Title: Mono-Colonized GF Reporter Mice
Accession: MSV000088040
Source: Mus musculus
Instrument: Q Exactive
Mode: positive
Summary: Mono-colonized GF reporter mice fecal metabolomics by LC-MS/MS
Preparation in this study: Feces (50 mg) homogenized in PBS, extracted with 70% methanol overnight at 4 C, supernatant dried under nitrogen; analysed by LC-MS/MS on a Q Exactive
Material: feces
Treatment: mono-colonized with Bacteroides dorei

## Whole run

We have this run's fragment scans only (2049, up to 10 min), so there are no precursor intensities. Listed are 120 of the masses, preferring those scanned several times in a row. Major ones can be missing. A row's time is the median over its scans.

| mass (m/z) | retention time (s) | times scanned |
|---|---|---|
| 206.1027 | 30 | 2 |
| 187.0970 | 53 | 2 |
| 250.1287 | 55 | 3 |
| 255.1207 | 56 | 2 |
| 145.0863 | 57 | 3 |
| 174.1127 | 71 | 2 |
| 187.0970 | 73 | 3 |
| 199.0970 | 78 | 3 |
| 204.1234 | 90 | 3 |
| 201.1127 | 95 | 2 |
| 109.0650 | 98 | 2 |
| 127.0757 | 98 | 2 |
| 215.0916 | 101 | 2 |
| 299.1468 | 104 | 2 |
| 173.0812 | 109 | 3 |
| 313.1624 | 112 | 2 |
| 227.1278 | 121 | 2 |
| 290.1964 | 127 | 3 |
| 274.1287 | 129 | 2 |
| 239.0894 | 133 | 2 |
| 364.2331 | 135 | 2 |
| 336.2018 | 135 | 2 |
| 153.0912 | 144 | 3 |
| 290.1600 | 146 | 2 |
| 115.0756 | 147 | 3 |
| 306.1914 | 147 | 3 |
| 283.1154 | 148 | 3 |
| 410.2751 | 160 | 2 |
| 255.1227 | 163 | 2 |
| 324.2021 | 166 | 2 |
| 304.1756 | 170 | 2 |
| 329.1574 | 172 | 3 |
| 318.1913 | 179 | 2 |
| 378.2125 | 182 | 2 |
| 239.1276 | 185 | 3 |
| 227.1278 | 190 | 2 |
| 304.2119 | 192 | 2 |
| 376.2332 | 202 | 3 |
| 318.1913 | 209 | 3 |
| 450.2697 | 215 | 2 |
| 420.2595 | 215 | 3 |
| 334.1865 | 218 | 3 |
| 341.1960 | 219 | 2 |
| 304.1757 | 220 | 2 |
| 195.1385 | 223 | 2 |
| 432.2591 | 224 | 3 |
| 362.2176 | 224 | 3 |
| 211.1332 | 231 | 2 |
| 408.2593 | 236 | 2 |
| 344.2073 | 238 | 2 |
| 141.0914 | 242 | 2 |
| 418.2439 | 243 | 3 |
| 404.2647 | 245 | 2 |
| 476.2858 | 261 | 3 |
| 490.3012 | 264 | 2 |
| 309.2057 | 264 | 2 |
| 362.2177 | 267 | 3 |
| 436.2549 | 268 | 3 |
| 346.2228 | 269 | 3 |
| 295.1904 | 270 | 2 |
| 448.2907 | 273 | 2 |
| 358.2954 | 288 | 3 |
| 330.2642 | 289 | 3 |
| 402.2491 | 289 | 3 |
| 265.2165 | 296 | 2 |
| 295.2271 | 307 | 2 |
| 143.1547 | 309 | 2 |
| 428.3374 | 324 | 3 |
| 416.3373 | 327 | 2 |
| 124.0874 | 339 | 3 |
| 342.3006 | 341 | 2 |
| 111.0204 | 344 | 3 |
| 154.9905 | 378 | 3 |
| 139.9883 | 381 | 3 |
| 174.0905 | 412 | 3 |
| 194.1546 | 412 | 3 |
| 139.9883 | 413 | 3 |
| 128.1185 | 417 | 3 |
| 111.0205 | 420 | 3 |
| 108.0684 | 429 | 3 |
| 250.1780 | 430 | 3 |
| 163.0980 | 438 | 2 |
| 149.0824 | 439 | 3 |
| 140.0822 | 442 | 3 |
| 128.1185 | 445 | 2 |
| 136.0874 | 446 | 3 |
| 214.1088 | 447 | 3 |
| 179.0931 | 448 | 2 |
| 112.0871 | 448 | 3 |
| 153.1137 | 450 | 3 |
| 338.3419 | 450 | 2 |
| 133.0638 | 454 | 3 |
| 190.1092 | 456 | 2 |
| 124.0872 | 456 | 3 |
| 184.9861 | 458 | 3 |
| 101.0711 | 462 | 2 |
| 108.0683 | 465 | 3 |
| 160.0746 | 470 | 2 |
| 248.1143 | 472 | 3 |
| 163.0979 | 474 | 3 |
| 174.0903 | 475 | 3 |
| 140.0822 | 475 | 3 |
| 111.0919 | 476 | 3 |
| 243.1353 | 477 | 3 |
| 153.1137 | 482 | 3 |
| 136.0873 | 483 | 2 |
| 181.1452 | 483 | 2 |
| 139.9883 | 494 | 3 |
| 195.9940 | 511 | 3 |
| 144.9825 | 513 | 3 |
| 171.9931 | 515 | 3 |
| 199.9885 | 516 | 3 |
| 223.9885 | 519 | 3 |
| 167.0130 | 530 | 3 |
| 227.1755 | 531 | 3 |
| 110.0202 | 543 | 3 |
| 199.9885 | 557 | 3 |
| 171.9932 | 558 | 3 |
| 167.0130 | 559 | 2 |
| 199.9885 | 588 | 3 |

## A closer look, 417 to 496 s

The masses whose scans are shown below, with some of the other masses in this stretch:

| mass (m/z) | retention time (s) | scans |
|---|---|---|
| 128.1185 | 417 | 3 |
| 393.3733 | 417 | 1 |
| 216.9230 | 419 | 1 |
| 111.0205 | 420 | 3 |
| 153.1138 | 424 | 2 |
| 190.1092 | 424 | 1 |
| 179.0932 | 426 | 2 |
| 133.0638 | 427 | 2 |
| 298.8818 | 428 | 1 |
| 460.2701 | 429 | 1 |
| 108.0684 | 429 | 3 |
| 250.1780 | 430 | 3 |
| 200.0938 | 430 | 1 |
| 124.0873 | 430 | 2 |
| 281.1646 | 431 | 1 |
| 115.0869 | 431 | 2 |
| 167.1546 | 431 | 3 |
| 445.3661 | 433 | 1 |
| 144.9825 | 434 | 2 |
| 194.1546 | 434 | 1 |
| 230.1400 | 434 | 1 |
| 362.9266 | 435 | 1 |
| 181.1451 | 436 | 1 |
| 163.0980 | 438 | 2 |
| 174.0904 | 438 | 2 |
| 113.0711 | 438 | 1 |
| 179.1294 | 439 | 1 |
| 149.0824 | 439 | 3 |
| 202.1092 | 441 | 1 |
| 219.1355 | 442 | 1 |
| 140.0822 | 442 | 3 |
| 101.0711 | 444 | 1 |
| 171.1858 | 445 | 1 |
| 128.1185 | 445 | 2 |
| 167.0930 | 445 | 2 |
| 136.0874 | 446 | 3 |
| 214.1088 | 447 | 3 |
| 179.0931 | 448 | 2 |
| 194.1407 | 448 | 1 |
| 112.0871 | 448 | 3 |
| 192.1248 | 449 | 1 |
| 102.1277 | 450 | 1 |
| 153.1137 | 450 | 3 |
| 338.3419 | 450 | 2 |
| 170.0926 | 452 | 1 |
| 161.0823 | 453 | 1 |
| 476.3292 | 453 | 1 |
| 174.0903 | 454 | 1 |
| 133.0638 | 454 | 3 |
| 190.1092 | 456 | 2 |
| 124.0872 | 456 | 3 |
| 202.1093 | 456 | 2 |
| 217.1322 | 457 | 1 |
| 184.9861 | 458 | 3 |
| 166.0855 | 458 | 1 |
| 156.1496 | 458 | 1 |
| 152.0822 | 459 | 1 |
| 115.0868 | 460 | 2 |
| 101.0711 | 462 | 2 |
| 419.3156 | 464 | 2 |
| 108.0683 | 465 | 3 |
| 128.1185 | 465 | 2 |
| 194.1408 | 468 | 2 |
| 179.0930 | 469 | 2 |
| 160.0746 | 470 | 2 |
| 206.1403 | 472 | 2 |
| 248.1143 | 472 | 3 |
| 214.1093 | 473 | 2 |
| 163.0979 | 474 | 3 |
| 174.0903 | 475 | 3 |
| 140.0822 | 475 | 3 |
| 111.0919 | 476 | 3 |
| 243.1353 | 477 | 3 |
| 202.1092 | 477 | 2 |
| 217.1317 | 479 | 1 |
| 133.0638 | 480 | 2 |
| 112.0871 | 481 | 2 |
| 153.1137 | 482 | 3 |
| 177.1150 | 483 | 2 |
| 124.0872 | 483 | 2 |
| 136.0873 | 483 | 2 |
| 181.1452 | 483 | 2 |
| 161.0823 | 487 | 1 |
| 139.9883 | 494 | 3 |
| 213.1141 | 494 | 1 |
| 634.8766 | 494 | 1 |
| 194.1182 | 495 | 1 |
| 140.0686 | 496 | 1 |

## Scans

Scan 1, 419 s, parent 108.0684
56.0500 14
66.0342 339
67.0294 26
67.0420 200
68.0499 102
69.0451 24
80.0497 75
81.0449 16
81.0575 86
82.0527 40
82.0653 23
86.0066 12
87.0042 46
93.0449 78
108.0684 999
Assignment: Neutral losses: HCN to 81.0575. Fragments with one fitting formula: 93.0449 C5H5N2+, 80.0497 C5H6N+, 69.0451 C3H5N2+, 68.0499 C4H6N+, 67.0294 C3H3N2+, 66.0342 C4H4N+. Formula: undetermined. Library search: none.

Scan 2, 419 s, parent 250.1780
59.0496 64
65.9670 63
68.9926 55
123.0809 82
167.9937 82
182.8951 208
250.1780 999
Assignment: Ion formula C13H25NNaO2+; adduct and structure open. Another ion of the same compound would help confirm this.

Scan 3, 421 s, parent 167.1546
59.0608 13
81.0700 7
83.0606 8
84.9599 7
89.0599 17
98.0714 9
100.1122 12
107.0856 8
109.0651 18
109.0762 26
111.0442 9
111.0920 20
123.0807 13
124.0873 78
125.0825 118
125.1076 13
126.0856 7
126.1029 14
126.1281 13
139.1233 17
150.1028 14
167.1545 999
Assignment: Tentative composition C10H19N2+. This spectrum alone may not be enough to confirm it.

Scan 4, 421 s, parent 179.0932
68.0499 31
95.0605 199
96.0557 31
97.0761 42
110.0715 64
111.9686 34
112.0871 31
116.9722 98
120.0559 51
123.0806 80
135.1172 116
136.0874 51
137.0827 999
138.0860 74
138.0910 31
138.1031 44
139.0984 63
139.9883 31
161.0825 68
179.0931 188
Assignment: Tentative composition C8H11N4O+. Confidence 0.79.
Assigned peaks:
179.0931 precursor
161.0825 C8H9N4+ (H2O lost)
137.0827 C6H9N4+ (C2H2O lost)
136.0874 C7H10N3+ (HNCO lost)
120.0559 C6H6N3+ (C2H5NO lost)
110.0715 C5H8N3+ (C3H3NO lost)
97.0761 C5H9N2+ (C3H2N2O lost)
95.0605 C5H7N2+ (C3H4N2O lost)

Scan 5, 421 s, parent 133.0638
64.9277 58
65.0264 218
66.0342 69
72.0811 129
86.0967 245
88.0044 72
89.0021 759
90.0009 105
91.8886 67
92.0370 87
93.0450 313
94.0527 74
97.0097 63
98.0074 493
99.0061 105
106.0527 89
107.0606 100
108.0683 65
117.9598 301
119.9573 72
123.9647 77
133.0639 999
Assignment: Neutral losses: HCN to 106.0527. Fragments with one fitting formula: 93.0450 C5H5N2+, 86.0967 C5H12N+, 72.0811 C4H10N+, 66.0342 C4H4N+. Formula: undetermined. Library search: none.

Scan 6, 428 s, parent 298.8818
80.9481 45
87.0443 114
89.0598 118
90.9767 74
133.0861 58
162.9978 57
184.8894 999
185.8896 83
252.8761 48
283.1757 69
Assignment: Reads as inorganic or metal-containing ion. Confidence 0.80.

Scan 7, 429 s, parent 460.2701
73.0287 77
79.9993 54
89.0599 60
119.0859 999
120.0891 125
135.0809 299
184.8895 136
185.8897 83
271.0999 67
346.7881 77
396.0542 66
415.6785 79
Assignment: Tentative composition C26H38NO6+. A better scan would help confirm this. Confidence 0.70.
Assigned peaks:
135.0809 C9H11O+
119.0859 C9H11+
73.0287 C3H5O2+

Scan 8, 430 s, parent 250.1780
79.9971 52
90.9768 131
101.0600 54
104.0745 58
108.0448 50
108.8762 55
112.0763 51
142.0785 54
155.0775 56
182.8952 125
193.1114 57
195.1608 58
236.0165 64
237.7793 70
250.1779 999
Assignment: Ion formula C13H25NNaO2+; adduct and structure open. Another ion of the same compound would help confirm this.

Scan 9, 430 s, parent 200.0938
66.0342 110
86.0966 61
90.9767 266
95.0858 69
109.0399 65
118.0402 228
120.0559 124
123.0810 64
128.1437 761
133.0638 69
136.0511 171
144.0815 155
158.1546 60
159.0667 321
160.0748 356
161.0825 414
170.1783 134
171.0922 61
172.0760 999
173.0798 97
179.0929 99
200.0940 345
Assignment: Tentative composition C10H10N5+. This spectrum alone may not be enough to confirm it.

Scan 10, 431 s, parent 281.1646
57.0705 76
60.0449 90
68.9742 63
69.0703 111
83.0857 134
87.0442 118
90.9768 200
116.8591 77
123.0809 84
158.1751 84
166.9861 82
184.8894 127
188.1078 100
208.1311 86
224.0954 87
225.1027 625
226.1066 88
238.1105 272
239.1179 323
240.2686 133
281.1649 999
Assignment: Reads as metal adduct ion. Confidence 0.54.

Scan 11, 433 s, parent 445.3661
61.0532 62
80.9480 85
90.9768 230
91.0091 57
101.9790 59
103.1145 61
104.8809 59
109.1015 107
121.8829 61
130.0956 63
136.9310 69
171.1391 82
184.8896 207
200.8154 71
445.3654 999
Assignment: Ion formula C27H50NaO3+; adduct and structure open. Another ion of the same compound would help confirm this.

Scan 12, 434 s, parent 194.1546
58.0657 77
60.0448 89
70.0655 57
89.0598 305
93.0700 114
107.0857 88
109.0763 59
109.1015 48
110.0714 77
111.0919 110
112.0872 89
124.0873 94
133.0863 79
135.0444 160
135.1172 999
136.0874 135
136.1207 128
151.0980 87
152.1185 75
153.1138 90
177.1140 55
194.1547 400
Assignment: Tentative composition C12H20NO+. This spectrum alone may not be enough to confirm it. Confidence 0.75.
Assigned peaks:
194.1547 precursor
135.1172 C10H15+ (C2H5NO lost)
109.1015 C8H13+ (C4H7NO lost)
107.0857 C8H11+ (C4H9NO lost)
93.0700 C7H9+
70.0655 C4H8N+
60.0448 C2H6NO+
58.0657 C3H8N+

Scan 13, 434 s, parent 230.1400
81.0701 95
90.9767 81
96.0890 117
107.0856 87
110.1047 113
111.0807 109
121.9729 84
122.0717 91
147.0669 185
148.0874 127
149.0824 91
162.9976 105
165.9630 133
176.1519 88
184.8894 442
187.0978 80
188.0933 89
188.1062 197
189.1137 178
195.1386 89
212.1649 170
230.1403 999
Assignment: Tentative composition C12H16N5+. Another ion of the same compound would help confirm this.

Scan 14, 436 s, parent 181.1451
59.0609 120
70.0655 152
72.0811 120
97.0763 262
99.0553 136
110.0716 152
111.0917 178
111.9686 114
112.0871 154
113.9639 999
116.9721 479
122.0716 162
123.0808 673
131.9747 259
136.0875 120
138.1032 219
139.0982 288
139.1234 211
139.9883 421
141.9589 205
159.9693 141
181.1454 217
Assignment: Tentative composition C9H17N4+. This spectrum alone may not be enough to confirm it. Some main peaks are unassigned, so the spectrum may be mixed.

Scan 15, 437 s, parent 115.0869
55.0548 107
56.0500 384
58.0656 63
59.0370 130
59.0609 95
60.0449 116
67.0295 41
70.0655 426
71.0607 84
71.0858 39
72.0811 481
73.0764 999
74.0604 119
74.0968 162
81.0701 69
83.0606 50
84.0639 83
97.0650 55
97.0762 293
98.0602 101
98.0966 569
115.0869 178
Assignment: Ion C5H11N2O+, likely [M+H]+ of C5H10N2O; structure open. Confidence 0.89.
Assigned peaks:
115.0869 precursor
98.0602 C5H8NO+ (NH3 lost)
97.0762 C5H9N2+ (H2O lost)
83.0606 C4H7N2+ (CH4O lost)
74.0604 C3H8NO+ (C2H3N lost)
73.0764 C3H9N2+ (C2H2O lost)
72.0811 C4H10N+ (HNCO lost)
71.0607 C3H7N2+ (C2H4O lost)
70.0655 C4H8N+ (CH3NO lost)
67.0295 C3H3N2+
60.0449 C2H6NO+ (C3H5N lost)
59.0609 C2H7N2+ (C3H4O lost)
58.0656 C3H8N+ (C2H3NO lost)
56.0500 C3H6N+ (C2H5NO lost)
55.0548 C4H7+ (CH4N2O lost)

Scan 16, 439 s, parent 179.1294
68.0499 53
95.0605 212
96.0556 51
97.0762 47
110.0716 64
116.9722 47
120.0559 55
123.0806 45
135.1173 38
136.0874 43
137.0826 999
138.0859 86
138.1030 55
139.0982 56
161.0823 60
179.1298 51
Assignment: Ion C9H15N4+, likely [M+H]+ of C9H14N4; structure open. Confidence 0.71.
Assigned peaks:
179.1298 precursor
139.0982 C6H11N4+ (C3H4 lost)
138.1030 C7H12N3+ (C2H3N lost)
137.0826 C6H9N4+ (C3H6 lost)
136.0874 C7H10N3+ (C2H5N lost)
120.0559 C6H6N3+ (C3H9N lost)
110.0716 C5H8N3+ (C4H7N lost)
97.0762 C5H9N2+ (C4H6N2 lost)
96.0556 C4H6N3+ (C5H9N lost)
95.0605 C5H7N2+ (C4H8N2 lost)
68.0499 C4H6N+

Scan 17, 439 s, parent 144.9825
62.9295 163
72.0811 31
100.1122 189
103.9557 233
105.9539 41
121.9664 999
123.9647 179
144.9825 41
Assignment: Reads as inorganic or metal-containing ion. Confidence 0.80.

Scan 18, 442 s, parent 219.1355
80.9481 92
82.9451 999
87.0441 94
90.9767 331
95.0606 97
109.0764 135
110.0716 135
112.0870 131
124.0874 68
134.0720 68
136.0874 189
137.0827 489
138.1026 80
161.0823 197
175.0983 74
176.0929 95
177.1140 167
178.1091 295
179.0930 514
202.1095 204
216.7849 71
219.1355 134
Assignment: Ion C10H15N6+, likely [M+H]+ of C10H14N6; structure open. A better scan would help confirm this. Confidence 0.82.
Assigned peaks:
219.1355 precursor
202.1095 C10H12N5+ (NH3 lost)
178.1091 C8H12N5+ (C2H3N lost)
176.0929 C8H10N5+ (C2H5N lost)
175.0983 C9H11N4+ (CH4N2 lost)
161.0823 C8H9N4+ (C2H6N2 lost)
138.1026 C7H12N3+ (C3H3N3 lost)
137.0827 C6H9N4+ (C4H6N2 lost)
136.0874 C7H10N3+ (C3H5N3 lost)
134.0720 C7H8N3+ (C3H7N3 lost)
124.0874 C6H10N3+ (C4H5N3 lost)
112.0870 C5H10N3+
110.0716 C5H8N3+
109.0764 C6H9N2+
95.0606 C5H7N2+

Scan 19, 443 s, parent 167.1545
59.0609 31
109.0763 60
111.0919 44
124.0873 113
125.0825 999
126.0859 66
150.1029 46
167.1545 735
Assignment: Tentative composition C10H19N2+. This spectrum alone may not be enough to confirm it. Some main peaks are unassigned, so the spectrum may be mixed.

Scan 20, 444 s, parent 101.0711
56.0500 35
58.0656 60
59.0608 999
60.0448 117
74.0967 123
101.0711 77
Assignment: Ion C4H9N2O+, likely [M+H]+ of C4H8N2O; structure open. Confidence 0.79.
Assigned peaks:
101.0711 precursor
60.0448 C2H6NO+ (C2H3N lost)
59.0608 C2H7N2+ (C2H2O lost)
58.0656 C3H8N+ (HNCO lost)

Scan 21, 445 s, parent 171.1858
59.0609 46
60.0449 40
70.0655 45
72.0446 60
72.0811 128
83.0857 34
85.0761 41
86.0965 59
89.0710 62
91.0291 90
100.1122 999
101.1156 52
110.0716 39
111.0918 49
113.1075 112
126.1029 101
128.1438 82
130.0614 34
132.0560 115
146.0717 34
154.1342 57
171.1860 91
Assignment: Ion C10H23N2+, likely [M+H]+ of C10H22N2; structure open. Confidence 0.78.
Assigned peaks:
171.1860 precursor
128.1438 C8H18N+ (C2H5N lost)
113.1075 C6H13N2+ (C4H10 lost)
100.1122 C6H14N+ (C4H9N lost)
86.0965 C5H12N+ (C5H11N lost)
85.0761 C4H9N2+ (C6H14 lost)
72.0811 C4H10N+ (C6H13N lost)
70.0655 C4H8N+
59.0609 C2H7N2+

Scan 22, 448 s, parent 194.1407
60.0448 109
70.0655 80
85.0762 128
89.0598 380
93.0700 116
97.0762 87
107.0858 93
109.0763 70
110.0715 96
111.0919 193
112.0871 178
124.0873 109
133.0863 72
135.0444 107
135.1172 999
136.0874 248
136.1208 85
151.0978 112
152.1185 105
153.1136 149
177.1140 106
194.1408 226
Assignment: Ion formula C9H16N5+; adduct and structure open. Another ion of the same compound would help confirm this.

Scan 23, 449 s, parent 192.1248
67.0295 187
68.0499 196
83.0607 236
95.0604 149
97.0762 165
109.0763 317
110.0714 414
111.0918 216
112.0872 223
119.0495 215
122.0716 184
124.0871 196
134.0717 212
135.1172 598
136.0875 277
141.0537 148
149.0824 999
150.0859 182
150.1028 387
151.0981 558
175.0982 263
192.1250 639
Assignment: Tentative composition C9H14N5+. Confidence 0.88.
Assigned peaks:
192.1250 precursor
175.0982 C9H11N4+ (NH3 lost)
151.0981 C7H11N4+ (C2H3N lost)
150.1028 C8H12N3+ (CH2N2 lost)
149.0824 C7H9N4+ (C2H5N lost)
136.0875 C7H10N3+ (C2H4N2 lost)
134.0717 C7H8N3+ (C2H6N2 lost)
124.0871 C6H10N3+ (C3H4N2 lost)
122.0716 C6H8N3+ (C3H6N2 lost)
112.0872 C5H10N3+ (C4H4N2 lost)
111.0918 C6H11N2+ (C3H3N3 lost)
110.0714 C5H8N3+ (C4H6N2 lost)
109.0763 C6H9N2+ (C3H5N3 lost)
97.0762 C5H9N2+ (C4H5N3 lost)
95.0604 C5H7N2+ (C4H7N3 lost)
83.0607 C4H7N2+
68.0499 C4H6N+
67.0295 C3H3N2+

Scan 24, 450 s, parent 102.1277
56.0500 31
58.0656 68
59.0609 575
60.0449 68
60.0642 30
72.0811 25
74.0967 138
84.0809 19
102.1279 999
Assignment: Ion formula C6H16N+; adduct and structure open.

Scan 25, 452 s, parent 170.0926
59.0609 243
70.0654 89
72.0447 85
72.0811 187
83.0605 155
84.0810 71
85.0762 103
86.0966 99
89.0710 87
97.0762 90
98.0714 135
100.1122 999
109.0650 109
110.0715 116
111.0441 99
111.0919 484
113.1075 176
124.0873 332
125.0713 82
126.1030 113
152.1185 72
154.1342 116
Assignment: Ion C7H12N3O2+, likely [M+H]+ of C7H11N3O2; structure open. Confidence 0.79.
Assigned peaks:
126.1030 C6H12N3+ (CO2 lost)
125.0713 C6H9N2O+ (CH3NO lost)
124.0873 C6H10N3+ (CH2O2 lost)
111.0919 C6H11N2+ (CHNO2 lost)
111.0441 C6H7O2+ (CH5N3 lost)
110.0715 C5H8N3+ (C2H4O2 lost)
98.0714 C4H8N3+ (C3H4O2 lost)
97.0762 C5H9N2+ (C2H3NO2 lost)
89.0710 C3H9N2O+ (C4H3NO lost)
86.0966 C5H12N+ (C2N2O2 lost)
85.0762 C4H9N2+ (C3H3NO2 lost)
84.0810 C5H10N+ (C2H2N2O2 lost)
83.0605 C4H7N2+ (C3H5NO2 lost)
72.0811 C4H10N+ (C3H2N2O2 lost)
72.0447 C3H6NO+ (C4H6N2O lost)
70.0654 C4H8N+
59.0609 C2H7N2+
Ranked candidates:
6% 1-Methyl-L-histidine, Cn1cnc(CC(N)C(=O)O)c1 as [M+H]+
6% 3-methylhistidine, C[n+]1c[nH]cc1CC(N)C(=O)O as [M+H]+
4% 2-(1H-imidazol-5-ylmethylamino)propanoic acid, CC(NCc1cnc[nH]1)C(=O)O as [M+H]+
84% not listed

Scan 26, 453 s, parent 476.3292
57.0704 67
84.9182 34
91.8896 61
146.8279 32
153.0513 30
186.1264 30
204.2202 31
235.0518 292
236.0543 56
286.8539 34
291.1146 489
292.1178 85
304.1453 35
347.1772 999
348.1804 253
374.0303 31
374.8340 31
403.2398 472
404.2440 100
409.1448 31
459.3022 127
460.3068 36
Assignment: [M+NH4]+ of C28H43O3P; best candidate, uncertain: bis(2,4-ditert-butylphenyl) hydrogen phosphite, CC(C)(C)c1ccc(OP(O)Oc2ccc(C(C)(C)C)cc2C(C)(C)C)c(C(C)(C)C)c1. Confidence 0.58. Class: Benzene and substituted derivatives.
Assigned peaks:
459.3022 C28H44O3P+ (NH3 lost)
403.2398 C24H36O3P+ (C4H11N lost)
347.1772 C20H28O3P+
291.1146 C16H20O3P+
235.0518 C12H12O3P+
57.0704 C4H9+
Ranked candidates for C28H43O3P [M+NH4]+:
58% bis(2,4-ditert-butylphenyl) hydrogen phosphite, CC(C)(C)c1ccc(OP(O)Oc2ccc(C(C)(C)C)cc2C(C)(C)C)c(C(C)(C)C)c1
42% not listed

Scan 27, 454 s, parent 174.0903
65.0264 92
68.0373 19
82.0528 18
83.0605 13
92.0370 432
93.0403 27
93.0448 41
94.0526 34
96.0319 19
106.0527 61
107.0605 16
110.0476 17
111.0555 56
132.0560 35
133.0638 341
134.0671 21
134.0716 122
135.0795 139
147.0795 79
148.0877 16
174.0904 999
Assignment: Neutral losses: HCN to 147.0795. Fragments with one fitting formula: 134.0716 C7H8N3+, 132.0560 C7H6N3+. Formula: undetermined. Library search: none.

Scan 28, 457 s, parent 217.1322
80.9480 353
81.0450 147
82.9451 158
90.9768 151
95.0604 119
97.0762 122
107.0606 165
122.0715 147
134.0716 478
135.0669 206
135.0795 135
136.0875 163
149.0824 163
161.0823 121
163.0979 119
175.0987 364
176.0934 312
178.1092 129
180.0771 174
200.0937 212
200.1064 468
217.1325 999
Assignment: Neutral losses: NH3 to 200.1064. Fragments with one fitting formula: 163.0979 C8H11N4+, 161.0823 C8H9N4+, 149.0824 C7H9N4+, 107.0606 C6H7N2+, 97.0762 C5H9N2+, 95.0604 C5H7N2+, 81.0450 C4H5N2+. Formula: undetermined. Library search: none.

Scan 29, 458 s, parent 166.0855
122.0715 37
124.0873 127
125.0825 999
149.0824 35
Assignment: Fragments with one fitting formula: 125.0825 C5H9N4+, 124.0873 C6H10N3+. Formula: undetermined. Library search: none.

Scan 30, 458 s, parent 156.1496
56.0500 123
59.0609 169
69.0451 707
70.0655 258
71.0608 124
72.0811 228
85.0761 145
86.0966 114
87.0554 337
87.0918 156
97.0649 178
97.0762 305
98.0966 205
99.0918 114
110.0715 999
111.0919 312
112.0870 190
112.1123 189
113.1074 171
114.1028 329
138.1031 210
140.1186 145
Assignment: Ion C8H18N3+, likely [M+H]+ of C8H17N3; structure open. Confidence 0.85.
Assigned peaks:
140.1186 C7H14N3+ (CH4 lost)
114.1028 C5H12N3+ (C3H6 lost)
113.1074 C6H13N2+ (C2H5N lost)
112.1123 C7H14N+ (CH4N2 lost)
112.0870 C5H10N3+ (C3H8 lost)
111.0919 C6H11N2+ (C2H7N lost)
99.0918 C5H11N2+ (C3H7N lost)
98.0966 C6H12N+ (C2H6N2 lost)
97.0762 C5H9N2+ (C3H9N lost)
87.0918 C4H11N2+ (C4H7N lost)
86.0966 C5H12N+ (C3H6N2 lost)
85.0761 C4H9N2+ (C4H9N lost)
72.0811 C4H10N+ (C4H8N2 lost)
71.0608 C3H7N2+ (C5H11N lost)
70.0655 C4H8N+ (C4H10N2 lost)
69.0451 C3H5N2+ (C5H13N lost)
59.0609 C2H7N2+ (C6H11N lost)
56.0500 C3H6N+

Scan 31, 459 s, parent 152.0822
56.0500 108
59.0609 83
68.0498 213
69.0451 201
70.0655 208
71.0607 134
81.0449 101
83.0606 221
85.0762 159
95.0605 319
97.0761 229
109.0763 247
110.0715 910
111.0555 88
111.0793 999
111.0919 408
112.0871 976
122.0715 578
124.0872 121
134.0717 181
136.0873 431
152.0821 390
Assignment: Ion C7H10N3O+, likely [M+H]+ of C7H9N3O; structure open. Confidence 0.80.
Assigned peaks:
152.0821 precursor
134.0717 C7H8N3+ (H2O lost)
124.0872 C6H10N3+ (CO lost)
122.0715 C6H8N3+ (CH2O lost)
111.0555 C5H7N2O+ (C2H3N lost)
110.0715 C5H8N3+ (C2H2O lost)
109.0763 C6H9N2+ (HNCO lost)
97.0761 C5H9N2+ (C2HNO lost)
95.0605 C5H7N2+ (C2H3NO lost)
85.0762 C4H9N2+ (C3HNO lost)
83.0606 C4H7N2+ (C3H3NO lost)
81.0449 C4H5N2+ (C3H5NO lost)
71.0607 C3H7N2+ (C4H3NO lost)
70.0655 C4H8N+ (C3H2N2O lost)
69.0451 C3H5N2+ (C4H5NO lost)
68.0498 C4H6N+ (C3H4N2O lost)
59.0609 C2H7N2+ (C5H3NO lost)
56.0500 C3H6N+ (C4H4N2O lost)

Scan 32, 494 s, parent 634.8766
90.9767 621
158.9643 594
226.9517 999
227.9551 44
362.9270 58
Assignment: Reads as salt cluster ion. Confidence 0.80.

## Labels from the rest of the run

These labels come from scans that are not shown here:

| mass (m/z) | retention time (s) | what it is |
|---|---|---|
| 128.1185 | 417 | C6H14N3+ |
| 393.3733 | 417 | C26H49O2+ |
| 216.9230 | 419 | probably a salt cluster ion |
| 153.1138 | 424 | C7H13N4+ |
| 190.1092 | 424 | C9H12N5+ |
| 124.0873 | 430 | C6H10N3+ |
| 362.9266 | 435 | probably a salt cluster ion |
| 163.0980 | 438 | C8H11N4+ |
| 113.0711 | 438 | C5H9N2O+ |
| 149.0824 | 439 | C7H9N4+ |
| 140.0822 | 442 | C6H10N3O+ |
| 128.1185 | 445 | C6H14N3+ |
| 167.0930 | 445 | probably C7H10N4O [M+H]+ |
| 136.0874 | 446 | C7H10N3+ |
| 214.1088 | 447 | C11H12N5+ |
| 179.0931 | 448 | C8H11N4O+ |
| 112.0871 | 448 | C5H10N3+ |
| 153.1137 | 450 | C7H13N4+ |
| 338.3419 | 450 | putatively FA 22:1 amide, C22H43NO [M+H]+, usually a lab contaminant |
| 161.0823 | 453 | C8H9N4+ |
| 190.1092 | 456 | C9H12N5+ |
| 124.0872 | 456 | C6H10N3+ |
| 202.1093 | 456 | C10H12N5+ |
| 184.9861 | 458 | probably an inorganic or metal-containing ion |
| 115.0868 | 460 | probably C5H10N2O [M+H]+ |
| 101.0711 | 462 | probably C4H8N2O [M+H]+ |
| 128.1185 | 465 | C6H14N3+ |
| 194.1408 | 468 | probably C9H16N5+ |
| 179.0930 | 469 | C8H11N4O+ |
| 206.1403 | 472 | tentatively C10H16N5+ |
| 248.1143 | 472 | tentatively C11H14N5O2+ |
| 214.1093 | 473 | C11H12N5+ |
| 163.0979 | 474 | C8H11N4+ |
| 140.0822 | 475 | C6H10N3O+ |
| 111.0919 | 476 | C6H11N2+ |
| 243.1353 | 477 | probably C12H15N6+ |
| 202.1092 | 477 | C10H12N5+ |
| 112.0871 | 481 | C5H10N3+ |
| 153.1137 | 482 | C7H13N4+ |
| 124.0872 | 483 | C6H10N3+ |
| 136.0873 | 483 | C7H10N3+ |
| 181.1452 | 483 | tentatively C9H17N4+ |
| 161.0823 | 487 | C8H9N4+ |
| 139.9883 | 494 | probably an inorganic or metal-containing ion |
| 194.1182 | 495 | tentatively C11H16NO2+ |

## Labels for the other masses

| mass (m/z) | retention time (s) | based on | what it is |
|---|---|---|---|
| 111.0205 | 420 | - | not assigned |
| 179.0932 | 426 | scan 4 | tentatively C8H11N4O+ |
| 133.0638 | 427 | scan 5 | not assigned |
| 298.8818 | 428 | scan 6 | probably an inorganic or metal-containing ion |
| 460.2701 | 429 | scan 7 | tentatively C26H38NO6+ |
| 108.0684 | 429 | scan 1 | not assigned |
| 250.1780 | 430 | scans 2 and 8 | probably C13H25NNaO2+ |
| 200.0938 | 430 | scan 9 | tentatively C10H10N5+ |
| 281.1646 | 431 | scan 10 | probably a metal adduct ion |
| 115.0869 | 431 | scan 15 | probably C5H10N2O [M+H]+ |
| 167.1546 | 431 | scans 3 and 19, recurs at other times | tentatively C10H19N2+ (perhaps background, or a peak's tail) |
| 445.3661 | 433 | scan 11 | probably C27H50NaO3+ |
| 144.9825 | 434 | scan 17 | probably an inorganic or metal-containing ion |
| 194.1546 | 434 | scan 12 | tentatively C12H20NO+ |
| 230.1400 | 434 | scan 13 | tentatively C12H16N5+ |
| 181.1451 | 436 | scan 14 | tentatively C9H17N4+ (the spectrum may be mixed) |
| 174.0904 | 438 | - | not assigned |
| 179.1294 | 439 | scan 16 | probably C9H14N4 [M+H]+ |
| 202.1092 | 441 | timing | probably [M+H-NH3]+ of the molecule that gives 219.1355 (C10H14N6) |
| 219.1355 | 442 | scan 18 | probably C10H14N6 [M+H]+ |
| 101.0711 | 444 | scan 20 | probably C4H8N2O [M+H]+ |
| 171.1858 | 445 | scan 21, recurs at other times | probably C10H22N2 [M+H]+ (perhaps background, or a peak's tail) |
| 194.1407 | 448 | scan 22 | probably C9H16N5+ |
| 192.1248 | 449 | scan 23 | tentatively C9H14N5+ |
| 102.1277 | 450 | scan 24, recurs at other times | probably C6H16N+ (perhaps background, or a peak's tail) |
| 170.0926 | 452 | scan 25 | probably C7H11N3O2 [M+H]+ |
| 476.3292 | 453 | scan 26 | tentatively bis(2,4-ditert-butylphenyl) hydrogen phosphite, C28H43O3P [M+NH4]+, usually a lab contaminant |
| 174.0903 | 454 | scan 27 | not assigned |
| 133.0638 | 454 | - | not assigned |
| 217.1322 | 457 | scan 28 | not assigned |
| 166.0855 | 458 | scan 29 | not assigned |
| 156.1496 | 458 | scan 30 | probably C8H17N3 [M+H]+ |
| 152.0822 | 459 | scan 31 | probably C7H9N3O [M+H]+ |
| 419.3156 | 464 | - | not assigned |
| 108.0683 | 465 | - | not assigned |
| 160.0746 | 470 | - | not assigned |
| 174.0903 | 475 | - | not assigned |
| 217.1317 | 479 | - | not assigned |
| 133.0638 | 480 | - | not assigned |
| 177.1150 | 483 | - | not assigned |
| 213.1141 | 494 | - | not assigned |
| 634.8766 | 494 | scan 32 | probably a salt cluster ion |
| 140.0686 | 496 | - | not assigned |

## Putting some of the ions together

- At 442 s, 2 masses probably come from one molecule, C10H14N6: 219.1355 [M+H]+ and 202.1092 [M+H-NH3]+.